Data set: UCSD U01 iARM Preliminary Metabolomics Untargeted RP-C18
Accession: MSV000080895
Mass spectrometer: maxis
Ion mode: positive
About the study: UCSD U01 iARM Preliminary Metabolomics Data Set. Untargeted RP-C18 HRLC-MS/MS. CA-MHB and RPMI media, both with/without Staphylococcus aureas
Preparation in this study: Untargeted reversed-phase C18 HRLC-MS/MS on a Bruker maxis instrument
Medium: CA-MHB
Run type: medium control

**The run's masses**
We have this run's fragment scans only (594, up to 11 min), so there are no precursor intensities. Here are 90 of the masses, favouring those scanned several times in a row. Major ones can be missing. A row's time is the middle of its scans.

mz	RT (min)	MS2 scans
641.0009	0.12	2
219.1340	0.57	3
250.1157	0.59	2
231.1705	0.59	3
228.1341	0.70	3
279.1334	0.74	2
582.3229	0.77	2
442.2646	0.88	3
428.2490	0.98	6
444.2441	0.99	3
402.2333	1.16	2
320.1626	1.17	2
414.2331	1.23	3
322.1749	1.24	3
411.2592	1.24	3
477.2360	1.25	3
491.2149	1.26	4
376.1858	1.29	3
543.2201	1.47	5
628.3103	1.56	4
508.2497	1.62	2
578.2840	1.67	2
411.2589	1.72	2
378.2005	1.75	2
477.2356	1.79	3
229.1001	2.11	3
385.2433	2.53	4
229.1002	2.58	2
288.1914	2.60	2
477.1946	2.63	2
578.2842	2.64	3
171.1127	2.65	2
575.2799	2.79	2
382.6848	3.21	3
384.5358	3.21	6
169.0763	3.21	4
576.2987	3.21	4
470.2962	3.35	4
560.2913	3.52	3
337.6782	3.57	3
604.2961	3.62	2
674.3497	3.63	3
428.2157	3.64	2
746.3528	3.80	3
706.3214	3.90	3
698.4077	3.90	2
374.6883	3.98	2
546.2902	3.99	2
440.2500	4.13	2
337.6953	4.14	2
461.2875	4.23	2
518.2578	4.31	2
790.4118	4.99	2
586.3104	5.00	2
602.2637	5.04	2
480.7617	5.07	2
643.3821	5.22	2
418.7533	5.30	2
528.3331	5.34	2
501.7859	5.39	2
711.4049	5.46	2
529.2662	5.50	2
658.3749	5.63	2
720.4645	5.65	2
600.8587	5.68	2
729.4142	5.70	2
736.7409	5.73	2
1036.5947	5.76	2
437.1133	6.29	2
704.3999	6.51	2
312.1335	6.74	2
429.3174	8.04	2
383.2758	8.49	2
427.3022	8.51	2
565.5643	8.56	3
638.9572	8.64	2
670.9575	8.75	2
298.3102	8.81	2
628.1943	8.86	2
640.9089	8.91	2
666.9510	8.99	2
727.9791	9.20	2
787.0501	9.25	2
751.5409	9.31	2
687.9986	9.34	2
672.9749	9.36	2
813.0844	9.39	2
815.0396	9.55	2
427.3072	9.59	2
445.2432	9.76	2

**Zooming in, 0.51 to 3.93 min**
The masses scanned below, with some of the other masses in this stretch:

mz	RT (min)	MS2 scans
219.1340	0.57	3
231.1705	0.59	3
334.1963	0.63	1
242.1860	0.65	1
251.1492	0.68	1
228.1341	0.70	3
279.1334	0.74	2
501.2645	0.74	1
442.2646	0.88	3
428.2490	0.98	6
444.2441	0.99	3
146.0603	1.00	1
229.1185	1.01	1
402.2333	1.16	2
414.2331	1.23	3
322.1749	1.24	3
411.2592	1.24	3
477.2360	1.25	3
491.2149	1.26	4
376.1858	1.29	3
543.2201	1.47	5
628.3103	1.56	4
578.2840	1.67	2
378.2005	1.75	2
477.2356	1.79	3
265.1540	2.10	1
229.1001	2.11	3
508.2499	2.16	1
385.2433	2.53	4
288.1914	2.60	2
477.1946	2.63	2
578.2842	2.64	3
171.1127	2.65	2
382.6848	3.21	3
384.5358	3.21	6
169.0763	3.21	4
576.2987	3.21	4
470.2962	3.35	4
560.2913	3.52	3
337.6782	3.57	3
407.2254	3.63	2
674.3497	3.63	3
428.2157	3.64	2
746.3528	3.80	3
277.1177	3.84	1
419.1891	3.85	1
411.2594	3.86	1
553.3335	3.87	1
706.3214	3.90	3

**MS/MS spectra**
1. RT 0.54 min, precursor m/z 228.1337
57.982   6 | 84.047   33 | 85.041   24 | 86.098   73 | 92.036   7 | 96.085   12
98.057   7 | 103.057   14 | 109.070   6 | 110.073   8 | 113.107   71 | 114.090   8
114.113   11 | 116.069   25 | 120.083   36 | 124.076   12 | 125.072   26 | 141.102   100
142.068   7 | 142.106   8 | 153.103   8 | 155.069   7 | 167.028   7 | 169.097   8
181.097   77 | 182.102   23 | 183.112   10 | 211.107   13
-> C10H18N3O3+; most likely C10H17N3O3 as [M+H]+. No structure assigned. Likely class: Carboxylic acids and derivatives.
Annotated peaks:
- 85.041: C3H5N2O+
- 86.098: C5H12N+
- 92.036: C2H6NO3+
- 113.107: C6H13N2+
- 116.069: C5H10NO2+
- 120.083: C8H10N+
- 124.076: C7H10NO+
- 125.072: C6H9N2O+
- 141.102: C7H13N2O+ (loss of C3H5NO2)
- 153.103: C8H13N2O+ (loss of C2H5NO2)
- 169.097: C8H13N2O2+ (loss of C2H5NO)
- 181.097: C9H13N2O2+ (loss of CH5NO)
- 183.112: C9H15N2O2+ (loss of CH3NO)
- 211.107: C10H15N2O3+ (loss of NH3)
Chance of each structure for C10H17N3O3 [M+H]+:
- 0.13 CC(C)CC1NC(=O)C(CC(N)=O)NC1=O
- 0.13 Cordycedipeptide A, CCC(C)C1NC(=O)C(CC(N)=O)NC1=O
- 0.74 none of these

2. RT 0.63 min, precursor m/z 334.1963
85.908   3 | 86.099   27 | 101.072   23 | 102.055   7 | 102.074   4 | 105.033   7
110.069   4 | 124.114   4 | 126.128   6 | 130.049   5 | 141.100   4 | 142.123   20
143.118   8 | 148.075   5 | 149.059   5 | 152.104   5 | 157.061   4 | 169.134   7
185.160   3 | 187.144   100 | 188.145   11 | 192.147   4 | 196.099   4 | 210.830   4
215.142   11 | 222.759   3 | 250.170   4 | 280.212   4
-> C14H28N3O6+; most likely C14H27N3O6 as [M+H]+. No structure assigned. Likely class: Polypeptides.
Annotated peaks:
- 86.099: C5H12N+
- 101.072: C4H9N2O+
- 102.055: C4H8NO2+
- 105.033: C7H5O+
- 124.114: C8H14N+
- 126.128: C8H16N+
- 130.049: C5H8NO3+
- 142.123: C8H16NO+
- 143.118: C7H15N2O+
- 148.075: C9H10NO+
- 152.104: C4H14N3O3+
- 169.134: C9H17N2O+
- 187.144: C9H19N2O2+

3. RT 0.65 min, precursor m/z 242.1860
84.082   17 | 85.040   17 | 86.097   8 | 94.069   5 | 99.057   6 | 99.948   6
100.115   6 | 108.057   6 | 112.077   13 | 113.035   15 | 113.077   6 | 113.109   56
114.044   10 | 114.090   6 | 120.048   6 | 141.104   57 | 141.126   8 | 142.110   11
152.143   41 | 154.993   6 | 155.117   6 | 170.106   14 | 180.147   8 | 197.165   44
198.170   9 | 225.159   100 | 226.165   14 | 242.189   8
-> C12H24N3O2+; most likely C12H23N3O2 as [M+H]+. No structure assigned.
Annotated peaks:
- 84.082: C5H10N+
- 85.040: C3H5N2O+
- 86.097: C5H12N+
- 99.057: C4H7N2O+
- 112.077: C6H10NO+
- 113.035: C4H5N2O2+
- 113.109: C6H13N2+
- 114.090: C6H12NO+
- 141.104: C7H13N2O+
- 152.143: C10H18N+ (loss of C2H6N2O2)
- 197.165: C11H21N2O+ (loss of CH3NO)
- 225.159: C12H21N2O2+ (loss of NH3)
- 242.189: C12H24N3O2+ precursor
Chance of each structure for C12H23N3O2 [M+H]+:
- 0.27 3-(4-aminobutyl)-6-(2-methylpropyl)piperazine-2,5-dione, CC(C)CC1NC(=O)C(CCCCN)NC1=O
- 0.08 3-(4-aminobutyl)-6-[(2S)-butan-2-yl]piperazine-2,5-dione, CCC(C)C1NC(=O)C(CCCCN)NC1=O (in silico)
- 0.65 none of these

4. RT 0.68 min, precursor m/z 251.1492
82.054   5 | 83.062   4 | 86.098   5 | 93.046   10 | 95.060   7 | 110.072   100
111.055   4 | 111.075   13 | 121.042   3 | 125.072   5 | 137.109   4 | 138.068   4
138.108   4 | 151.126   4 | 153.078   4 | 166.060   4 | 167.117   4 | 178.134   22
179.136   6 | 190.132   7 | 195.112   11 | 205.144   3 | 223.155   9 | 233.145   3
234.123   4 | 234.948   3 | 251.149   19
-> Best ion formula, uncertain: C12H19N4O2+. Likely class: Carboxylic acids and derivatives.
Annotated peaks:
- 83.062: C4H7N2+
- 86.098: C5H12N+
- 93.046: C5H5N2+
- 95.060: C5H7N2+
- 110.072: C5H8N3+
- 125.072: C6H9N2O+
- 167.117: C9H15N2O+ (loss of C3H4N2O)
- 178.134: C10H16N3+ (loss of C2H3NO2)
- 195.112: C10H15N2O2+ (loss of C2H4N2)
- 223.155: C11H19N4O+ (loss of CO)
- 234.123: C12H16N3O2+ (loss of NH3)
- 251.149: C12H19N4O2+ precursor

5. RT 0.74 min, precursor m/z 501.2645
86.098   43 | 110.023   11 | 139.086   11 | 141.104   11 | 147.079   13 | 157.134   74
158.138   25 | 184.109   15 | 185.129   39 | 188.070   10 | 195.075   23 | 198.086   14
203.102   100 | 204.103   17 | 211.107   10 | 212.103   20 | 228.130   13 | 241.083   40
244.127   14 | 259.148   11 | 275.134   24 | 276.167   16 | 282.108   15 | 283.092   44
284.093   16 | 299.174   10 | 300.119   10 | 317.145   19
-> C21H37N6O8+; most likely C21H36N6O8 as [M+H]+. No structure assigned.
Annotated peaks:
- 86.098: C5H12N+
- 110.023: C5H4NO2+
- 139.086: C7H11N2O+
- 141.104: C7H13N2O+
- 157.134: C8H17N2O+
- 184.109: C8H14N3O2+
- 185.129: C9H17N2O2+
- 188.070: C11H10NO2+
- 212.103: C9H14N3O3+
- 228.130: C5H18N5O5+
- 276.167: C10H22N5O4+
Chance of each structure for C21H36N6O8 [M+H]+:
- 0.07 CC(C)CC(NC(=O)C(C)N)C(=O)NC(CC(N)=O)C(=O)N1CCCC1C(=O)NC(CO)C(=O)O (in silico)
- 0.04 CCC(C)C(NC(=O)C(C)N)C(=O)NC(CC(N)=O)C(=O)N1CCCC1C(=O)NC(CO)C(=O)O (in silico)
- 0.89 none of these

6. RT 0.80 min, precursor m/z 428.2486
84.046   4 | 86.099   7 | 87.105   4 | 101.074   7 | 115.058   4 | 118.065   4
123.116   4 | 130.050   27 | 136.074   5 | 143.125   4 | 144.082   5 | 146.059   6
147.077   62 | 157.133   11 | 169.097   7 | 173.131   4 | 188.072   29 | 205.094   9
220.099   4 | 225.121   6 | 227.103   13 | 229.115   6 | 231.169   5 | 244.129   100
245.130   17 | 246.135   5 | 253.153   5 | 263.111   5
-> C19H34N5O6+; most likely C19H33N5O6 as [M+H]+. No structure assigned.
Annotated peaks:
- 84.046: C4H6NO+
- 118.065: C8H8N+
- 130.050: C5H8NO3+
- 144.082: C10H10N+
- 147.077: C5H11N2O3+
- 157.133: C8H17N2O+
- 169.097: C8H13N2O2+
- 188.072: C11H10NO2+
- 205.094: C6H13N4O4+
- 220.099: C12H14NO3+
- 225.121: C6H17N4O5+
- 227.103: C10H15N2O4+
- 229.115: C5H17N4O6+
- 231.169: C11H23N2O3+
- 244.129: C10H18N3O4+
- 253.153: C8H21N4O5+
Chance of each structure for C19H33N5O6 [M+H]+:
- 0.13 CC(C)CC(NC(=O)C(C)N)C(=O)N1CCCC1C(=O)NC(CCC(N)=O)C(=O)O (in silico)
- 0.08 CCC(C)C(NC(=O)C(C)N)C(=O)N1CCCC1C(=O)NC(CCC(N)=O)C(=O)O (in silico)
- 0.79 none of these

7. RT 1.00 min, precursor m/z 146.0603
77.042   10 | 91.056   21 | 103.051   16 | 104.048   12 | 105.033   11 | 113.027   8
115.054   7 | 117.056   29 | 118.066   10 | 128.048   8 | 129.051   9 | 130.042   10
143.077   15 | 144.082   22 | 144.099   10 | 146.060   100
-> Composition C9H8NO+; not identified further.
Annotated peaks:
- 91.056: C7H7+ (loss of C2HNO)
- 104.048: C7H6N+ (loss of C2H2O)
- 105.033: C7H5O+ (loss of C2H3N)
- 118.066: C8H8N+ (loss of CO)
- 146.060: C9H8NO+ precursor

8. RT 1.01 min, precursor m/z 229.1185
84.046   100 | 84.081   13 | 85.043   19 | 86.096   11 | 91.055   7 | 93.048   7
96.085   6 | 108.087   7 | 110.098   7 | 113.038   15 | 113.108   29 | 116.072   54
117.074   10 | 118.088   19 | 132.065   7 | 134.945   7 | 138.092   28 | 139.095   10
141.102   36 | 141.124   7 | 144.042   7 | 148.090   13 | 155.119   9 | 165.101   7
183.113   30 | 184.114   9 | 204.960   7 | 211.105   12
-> Composition C10H17N2O4+; not identified further.
Annotated peaks:
- 84.046: C4H6NO+
- 84.081: C5H10N+
- 86.096: C5H12N+
- 91.055: C7H7+
- 110.098: C7H12N+
- 113.038: C9H5+
- 113.108: C6H13N2+
- 116.072: C5H10NO2+
- 118.088: C5H12NO2+
- 132.065: C5H10NO3+ (loss of C5H7NO)
- 138.092: C8H12NO+ (loss of C2H5NO3)
- 141.102: C7H13N2O+ (loss of C3H4O3)
- 155.119: C8H15N2O+ (loss of C2H2O3)
- 165.101: C9H13N2O+ (loss of CH2O2 + H2O)
- 183.113: C9H15N2O2+ (loss of CH2O2)
Chance of each structure for C10H16N2O4 [M+H]+:
- 0.18 3-(3,6-dioxo-5-propan-2-ylpiperazin-2-yl)propanoic acid, CC(C)C1NC(=O)C(CCC(=O)O)NC1=O
- 0.13 Pyroglutamylvaline, CC(C)C(NC(=O)C1CCC(=O)N1)C(=O)O
- 0.69 none of these

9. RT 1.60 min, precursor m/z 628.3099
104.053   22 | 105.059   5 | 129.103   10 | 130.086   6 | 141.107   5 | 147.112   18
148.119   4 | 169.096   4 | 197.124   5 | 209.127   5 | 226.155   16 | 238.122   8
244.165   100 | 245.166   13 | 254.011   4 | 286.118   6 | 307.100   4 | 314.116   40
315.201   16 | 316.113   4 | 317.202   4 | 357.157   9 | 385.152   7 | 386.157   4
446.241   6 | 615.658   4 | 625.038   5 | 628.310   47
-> C27H46N7O8S+; most likely C27H45N7O8S as [M+H]+. No structure assigned. Likely class: Polypeptides.
Annotated peaks:
- 104.053: C4H10NS+
- 129.103: C6H13N2O+
- 130.086: C6H12NO2+
- 147.112: C6H15N2O2+
- 197.124: C5H17N4O4+
- 226.155: C11H20N3O2+
- 244.165: C11H22N3O3+
- 628.310: C27H46N7O8S+ precursor
Chance of each structure for C27H45N7O8S [M+H]+:
- 0.20 CSCCC(NC(=O)C(C)NC(=O)C1CCC(=O)N1)C(=O)NC(C)C(=O)N1CCCC1C(=O)NC(CCCCN)C(=O)O (in silico)
- 0.80 none of these

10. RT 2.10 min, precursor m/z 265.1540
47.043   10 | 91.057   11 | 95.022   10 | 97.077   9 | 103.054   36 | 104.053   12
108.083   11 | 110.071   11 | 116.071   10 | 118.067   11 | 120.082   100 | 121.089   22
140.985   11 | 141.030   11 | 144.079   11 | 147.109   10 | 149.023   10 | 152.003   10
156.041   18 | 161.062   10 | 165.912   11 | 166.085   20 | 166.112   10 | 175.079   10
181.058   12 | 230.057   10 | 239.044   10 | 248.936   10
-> C14H21N2O3+; most likely C14H20N2O3 as [M+H]+. No structure assigned. Likely class: Carboxylic acids and derivatives.
Annotated peaks:
- 97.077: C5H9N2+
- 103.054: C8H7+
- 108.083: C7H10N+
- 116.071: C5H10NO2+
- 118.067: C8H8N+
- 120.082: C8H10N+
- 141.030: C5H5N2O3+
- 149.023: C8H5O3+
- 166.085: C9H12NO2+ (loss of C5H9NO)

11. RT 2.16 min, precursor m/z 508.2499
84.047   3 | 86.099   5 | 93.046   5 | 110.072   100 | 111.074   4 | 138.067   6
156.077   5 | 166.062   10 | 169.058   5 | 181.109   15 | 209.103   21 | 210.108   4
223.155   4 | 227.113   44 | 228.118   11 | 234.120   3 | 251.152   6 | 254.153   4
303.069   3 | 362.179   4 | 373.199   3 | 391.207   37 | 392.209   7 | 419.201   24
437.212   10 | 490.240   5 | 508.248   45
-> C22H34N7O7+; most likely C22H33N7O7 as [M+H]+. No structure assigned. Likely class: Polypeptides.
Annotated peaks:
- 86.099: C5H12N+
- 93.046: C5H5N2+
- 110.072: C5H8N3+
- 138.067: C6H8N3O+
- 156.077: C6H10N3O2+
- 166.062: C7H8N3O2+
- 362.179: C12H24N7O6+
- 419.201: C19H27N6O5+ (loss of C3H7NO2)
- 437.212: C19H29N6O6+ (loss of C3H5NO)
- 490.240: C22H32N7O6+ (loss of H2O)
- 508.248: C22H34N7O7+ precursor
Chance of each structure for C22H33N7O7 [M+H]+:
- 0.21 CCC(C)C(NC(=O)CNC(=O)C1CCC(=O)N1)C(=O)NC(Cc1cnc[nH]1)C(=O)NC(C)C(=O)O (in silico)
- 0.79 none of these

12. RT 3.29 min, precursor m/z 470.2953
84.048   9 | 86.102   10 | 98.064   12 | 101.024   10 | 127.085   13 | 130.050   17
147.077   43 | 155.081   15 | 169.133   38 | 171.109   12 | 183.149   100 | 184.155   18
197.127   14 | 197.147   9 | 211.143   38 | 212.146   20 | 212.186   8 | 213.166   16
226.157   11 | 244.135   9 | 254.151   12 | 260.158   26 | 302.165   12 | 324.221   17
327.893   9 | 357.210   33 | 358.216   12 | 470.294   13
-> C22H40N5O6+; most likely C22H39N5O6 as [M+H]+. No structure assigned. Likely class: Polypeptides.
Annotated peaks:
- 101.024: C4H5O3+
- 130.050: C5H8NO3+
- 147.077: C5H11N2O3+
- 155.081: C7H11N2O2+
- 169.133: C9H17N2O+
- 183.149: C10H19N2O+
- 197.127: C5H17N4O4+
- 212.146: C15H18N+
- 212.186: C10H22N5+
- 213.166: C16H21+
- 226.157: C11H20N3O2+
- 244.135: C15H18NO2+
- 254.151: C12H20N3O3+
- 470.294: C22H40N5O6+ precursor

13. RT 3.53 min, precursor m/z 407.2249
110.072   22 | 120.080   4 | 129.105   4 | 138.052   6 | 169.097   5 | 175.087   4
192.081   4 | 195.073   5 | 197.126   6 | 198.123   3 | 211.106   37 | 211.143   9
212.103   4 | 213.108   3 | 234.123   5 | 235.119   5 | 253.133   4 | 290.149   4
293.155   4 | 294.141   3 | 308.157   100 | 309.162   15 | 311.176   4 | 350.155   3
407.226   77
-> C18H32N4NaO5+; most likely C18H32N4O5 as [M+Na]+. No structure assigned. Likely class: Polypeptides.
Annotated peaks:
- 110.072: C5H8N3+
- 308.157: C13H23N3NaO4+ (loss of C5H9NO)
- 407.226: C18H32N4NaO5+ precursor
Chance of each structure for C18H32N4O5 [M+Na]+:
- 0.09 CCC(C)C(N)C(=O)NCC(=O)N1CCCC1C(=O)NC(C(=O)O)C(C)C (in silico)
- 0.07 CC(C)CC(N)C(=O)NCC(=O)N1CCCC1C(=O)NC(C(=O)O)C(C)C (in silico)
- 0.84 none of these

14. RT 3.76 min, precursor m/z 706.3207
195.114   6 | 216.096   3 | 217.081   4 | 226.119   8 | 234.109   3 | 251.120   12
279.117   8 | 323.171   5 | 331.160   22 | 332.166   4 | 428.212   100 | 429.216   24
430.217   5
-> C32H48N7O9S+; most likely C32H47N7O9S as [M+H]+. No structure assigned.
Annotated peaks:
- 195.114: C10H15N2O2+
- 226.119: C10H16N3O3+
Chance of each structure for C32H47N7O9S [M+H]+:
- 0.21 CSCCC(N)C(=O)NC(Cc1ccccc1)C(=O)N1CCCC1C(=O)N1CCCC1C(=O)NC(CCC(N)=O)C(=O)NC(CO)C(=O)O (in silico)
- 0.79 none of these

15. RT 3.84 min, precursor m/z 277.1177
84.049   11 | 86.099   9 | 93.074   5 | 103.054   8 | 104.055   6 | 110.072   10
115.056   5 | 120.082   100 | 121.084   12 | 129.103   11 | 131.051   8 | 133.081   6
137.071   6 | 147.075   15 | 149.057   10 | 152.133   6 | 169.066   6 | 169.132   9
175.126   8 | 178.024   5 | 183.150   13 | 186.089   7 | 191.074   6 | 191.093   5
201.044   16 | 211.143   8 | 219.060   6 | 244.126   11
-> Best ion formula, uncertain: C14H17N2O4+.
Annotated peaks:
- 103.054: C8H7+
- 115.056: C9H7+
- 120.082: C8H10N+
- 129.103: C6H13N2O+
- 131.051: C9H7O+
- 137.071: C7H9N2O+
- 149.057: C4H9N2O4+
- 169.066: C12H9O+
Chance of each structure for C14H18N2O5 [M+H-H2O]+:
- 0.22 Glutamylphenylalanine, NC(CCC(=O)NC(Cc1ccccc1)C(=O)O)C(=O)O
- 0.78 none of these

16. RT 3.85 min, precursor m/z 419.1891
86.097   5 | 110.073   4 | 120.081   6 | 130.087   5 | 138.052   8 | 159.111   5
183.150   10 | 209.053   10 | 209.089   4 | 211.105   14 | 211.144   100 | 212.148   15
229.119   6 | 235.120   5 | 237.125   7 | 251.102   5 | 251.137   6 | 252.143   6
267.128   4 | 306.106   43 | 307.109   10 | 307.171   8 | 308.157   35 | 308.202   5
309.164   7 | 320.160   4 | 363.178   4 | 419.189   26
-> C18H28N4NaO6+; most likely C18H28N4O6 as [M+Na]+. No structure assigned. This scan alone may not settle the call.
Annotated peaks:
- 86.097: C5H12N+
- 130.087: C6H12NO2+
- 183.150: C10H19N2O+
- 252.143: C10H22NO6+
- 267.128: C8H19N4O6+
- 306.106: C12H17N3NaO5+
- 308.157: C13H23N3NaO4+
- 419.189: C18H28N4NaO6+ precursor
Chance of each structure for C18H28N4O6 [M+Na]+:
- 0.11 CCC(C)C(NC(=O)C1CCCN1C(=O)CNC(=O)C1CCC(=O)N1)C(=O)O (in silico)
- 0.03 CC(C)CC(NC(=O)C1CCCN1C(=O)CNC(=O)C1CCC(=O)N1)C(=O)O (in silico)
- 0.86 none of these

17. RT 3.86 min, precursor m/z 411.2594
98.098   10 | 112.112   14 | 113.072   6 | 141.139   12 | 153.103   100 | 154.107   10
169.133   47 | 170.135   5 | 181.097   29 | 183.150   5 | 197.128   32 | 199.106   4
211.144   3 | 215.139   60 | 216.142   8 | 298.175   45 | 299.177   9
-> C20H35N4O5+; most likely C20H34N4O5 as [M+H]+. No structure assigned.
Annotated peaks:
- 98.098: C6H12N+
- 112.112: C7H14N+
- 113.072: C5H9N2O+
- 141.139: C8H17N2+
- 153.103: C8H13N2O+
- 169.133: C9H17N2O+
- 181.097: C9H13N2O2+
- 183.150: C10H19N2O+
- 197.128: C10H17N2O2+
- 215.139: C10H19N2O3+
- 298.175: C14H24N3O4+

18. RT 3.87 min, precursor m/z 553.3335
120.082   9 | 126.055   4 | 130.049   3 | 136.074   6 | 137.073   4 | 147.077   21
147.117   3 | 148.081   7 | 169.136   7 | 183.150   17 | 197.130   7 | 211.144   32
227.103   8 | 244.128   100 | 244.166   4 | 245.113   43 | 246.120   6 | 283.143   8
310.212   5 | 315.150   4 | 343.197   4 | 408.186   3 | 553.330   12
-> [M+H]+ of C26H44N6O7; a weak lead is CC(C)CC(N)C(=O)N1CCCC1C(=O)NC(C(=O)N1CCCC1C(=O)NC(CCC(N)=O)C(=O)O)C(C)C or something close to it.
Annotated peaks:
- 120.082: C8H10N+
- 147.077: C5H11N2O3+
- 169.136: C9H17N2O+
- 183.150: C10H19N2O+
- 197.130: C10H17N2O2+
- 211.144: C11H19N2O2+
- 244.166: C11H22N3O3+
- 246.120: C8H16N5O4+
- 553.330: C26H45N6O7+ precursor

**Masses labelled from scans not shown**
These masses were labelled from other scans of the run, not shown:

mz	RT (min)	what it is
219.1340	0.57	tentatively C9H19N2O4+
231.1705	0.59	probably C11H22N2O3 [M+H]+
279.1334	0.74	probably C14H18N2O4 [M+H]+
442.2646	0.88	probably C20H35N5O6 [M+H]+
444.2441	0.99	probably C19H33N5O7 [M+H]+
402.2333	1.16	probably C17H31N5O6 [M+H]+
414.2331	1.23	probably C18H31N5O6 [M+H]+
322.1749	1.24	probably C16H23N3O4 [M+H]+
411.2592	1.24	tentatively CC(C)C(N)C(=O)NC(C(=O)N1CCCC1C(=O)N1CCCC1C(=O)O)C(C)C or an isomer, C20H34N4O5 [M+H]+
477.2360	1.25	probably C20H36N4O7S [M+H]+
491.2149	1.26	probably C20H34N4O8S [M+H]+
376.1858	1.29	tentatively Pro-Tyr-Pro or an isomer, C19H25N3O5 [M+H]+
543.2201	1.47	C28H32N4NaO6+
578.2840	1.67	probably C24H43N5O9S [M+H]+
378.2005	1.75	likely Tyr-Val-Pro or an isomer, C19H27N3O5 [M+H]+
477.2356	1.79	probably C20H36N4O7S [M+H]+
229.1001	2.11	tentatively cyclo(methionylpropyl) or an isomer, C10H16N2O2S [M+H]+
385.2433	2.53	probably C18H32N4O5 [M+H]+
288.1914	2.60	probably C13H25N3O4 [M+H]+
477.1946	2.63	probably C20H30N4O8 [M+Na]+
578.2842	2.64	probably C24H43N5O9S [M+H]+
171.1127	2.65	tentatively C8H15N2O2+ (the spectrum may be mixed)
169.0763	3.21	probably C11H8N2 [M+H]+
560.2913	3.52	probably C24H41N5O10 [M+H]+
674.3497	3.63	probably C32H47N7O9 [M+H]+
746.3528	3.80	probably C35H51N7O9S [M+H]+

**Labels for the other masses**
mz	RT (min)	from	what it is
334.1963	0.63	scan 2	probably C14H27N3O6 [M+H]+
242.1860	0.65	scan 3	probably C12H23N3O2 [M+H]+
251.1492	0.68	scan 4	tentatively C12H19N4O2+
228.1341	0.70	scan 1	probably C10H17N3O3 [M+H]+
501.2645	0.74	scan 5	probably C21H36N6O8 [M+H]+
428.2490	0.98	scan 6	probably C19H33N5O6 [M+H]+
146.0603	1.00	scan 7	C9H8NO+
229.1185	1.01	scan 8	C10H17N2O4+
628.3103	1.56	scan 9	probably C27H45N7O8S [M+H]+
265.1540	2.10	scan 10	probably C14H20N2O3 [M+H]+
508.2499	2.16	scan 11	probably C22H33N7O7 [M+H]+
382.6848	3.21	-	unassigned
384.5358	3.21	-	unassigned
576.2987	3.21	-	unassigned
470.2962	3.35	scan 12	probably C22H39N5O6 [M+H]+
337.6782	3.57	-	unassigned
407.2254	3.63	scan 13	probably C18H32N4O5 [M+Na]+
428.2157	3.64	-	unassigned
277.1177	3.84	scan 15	tentatively C14H17N2O4+
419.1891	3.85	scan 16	probably C18H28N4O6 [M+Na]+
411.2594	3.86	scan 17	probably C20H34N4O5 [M+H]+
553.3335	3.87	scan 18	tentatively CC(C)CC(N)C(=O)N1CCCC1C(=O)NC(C(=O)N1CCCC1C(=O)NC(CCC(N)=O)C(=O)O)C(C)C or an isomer, C26H44N6O7 [M+H]+
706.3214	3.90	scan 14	probably C32H47N7O9S [M+H]+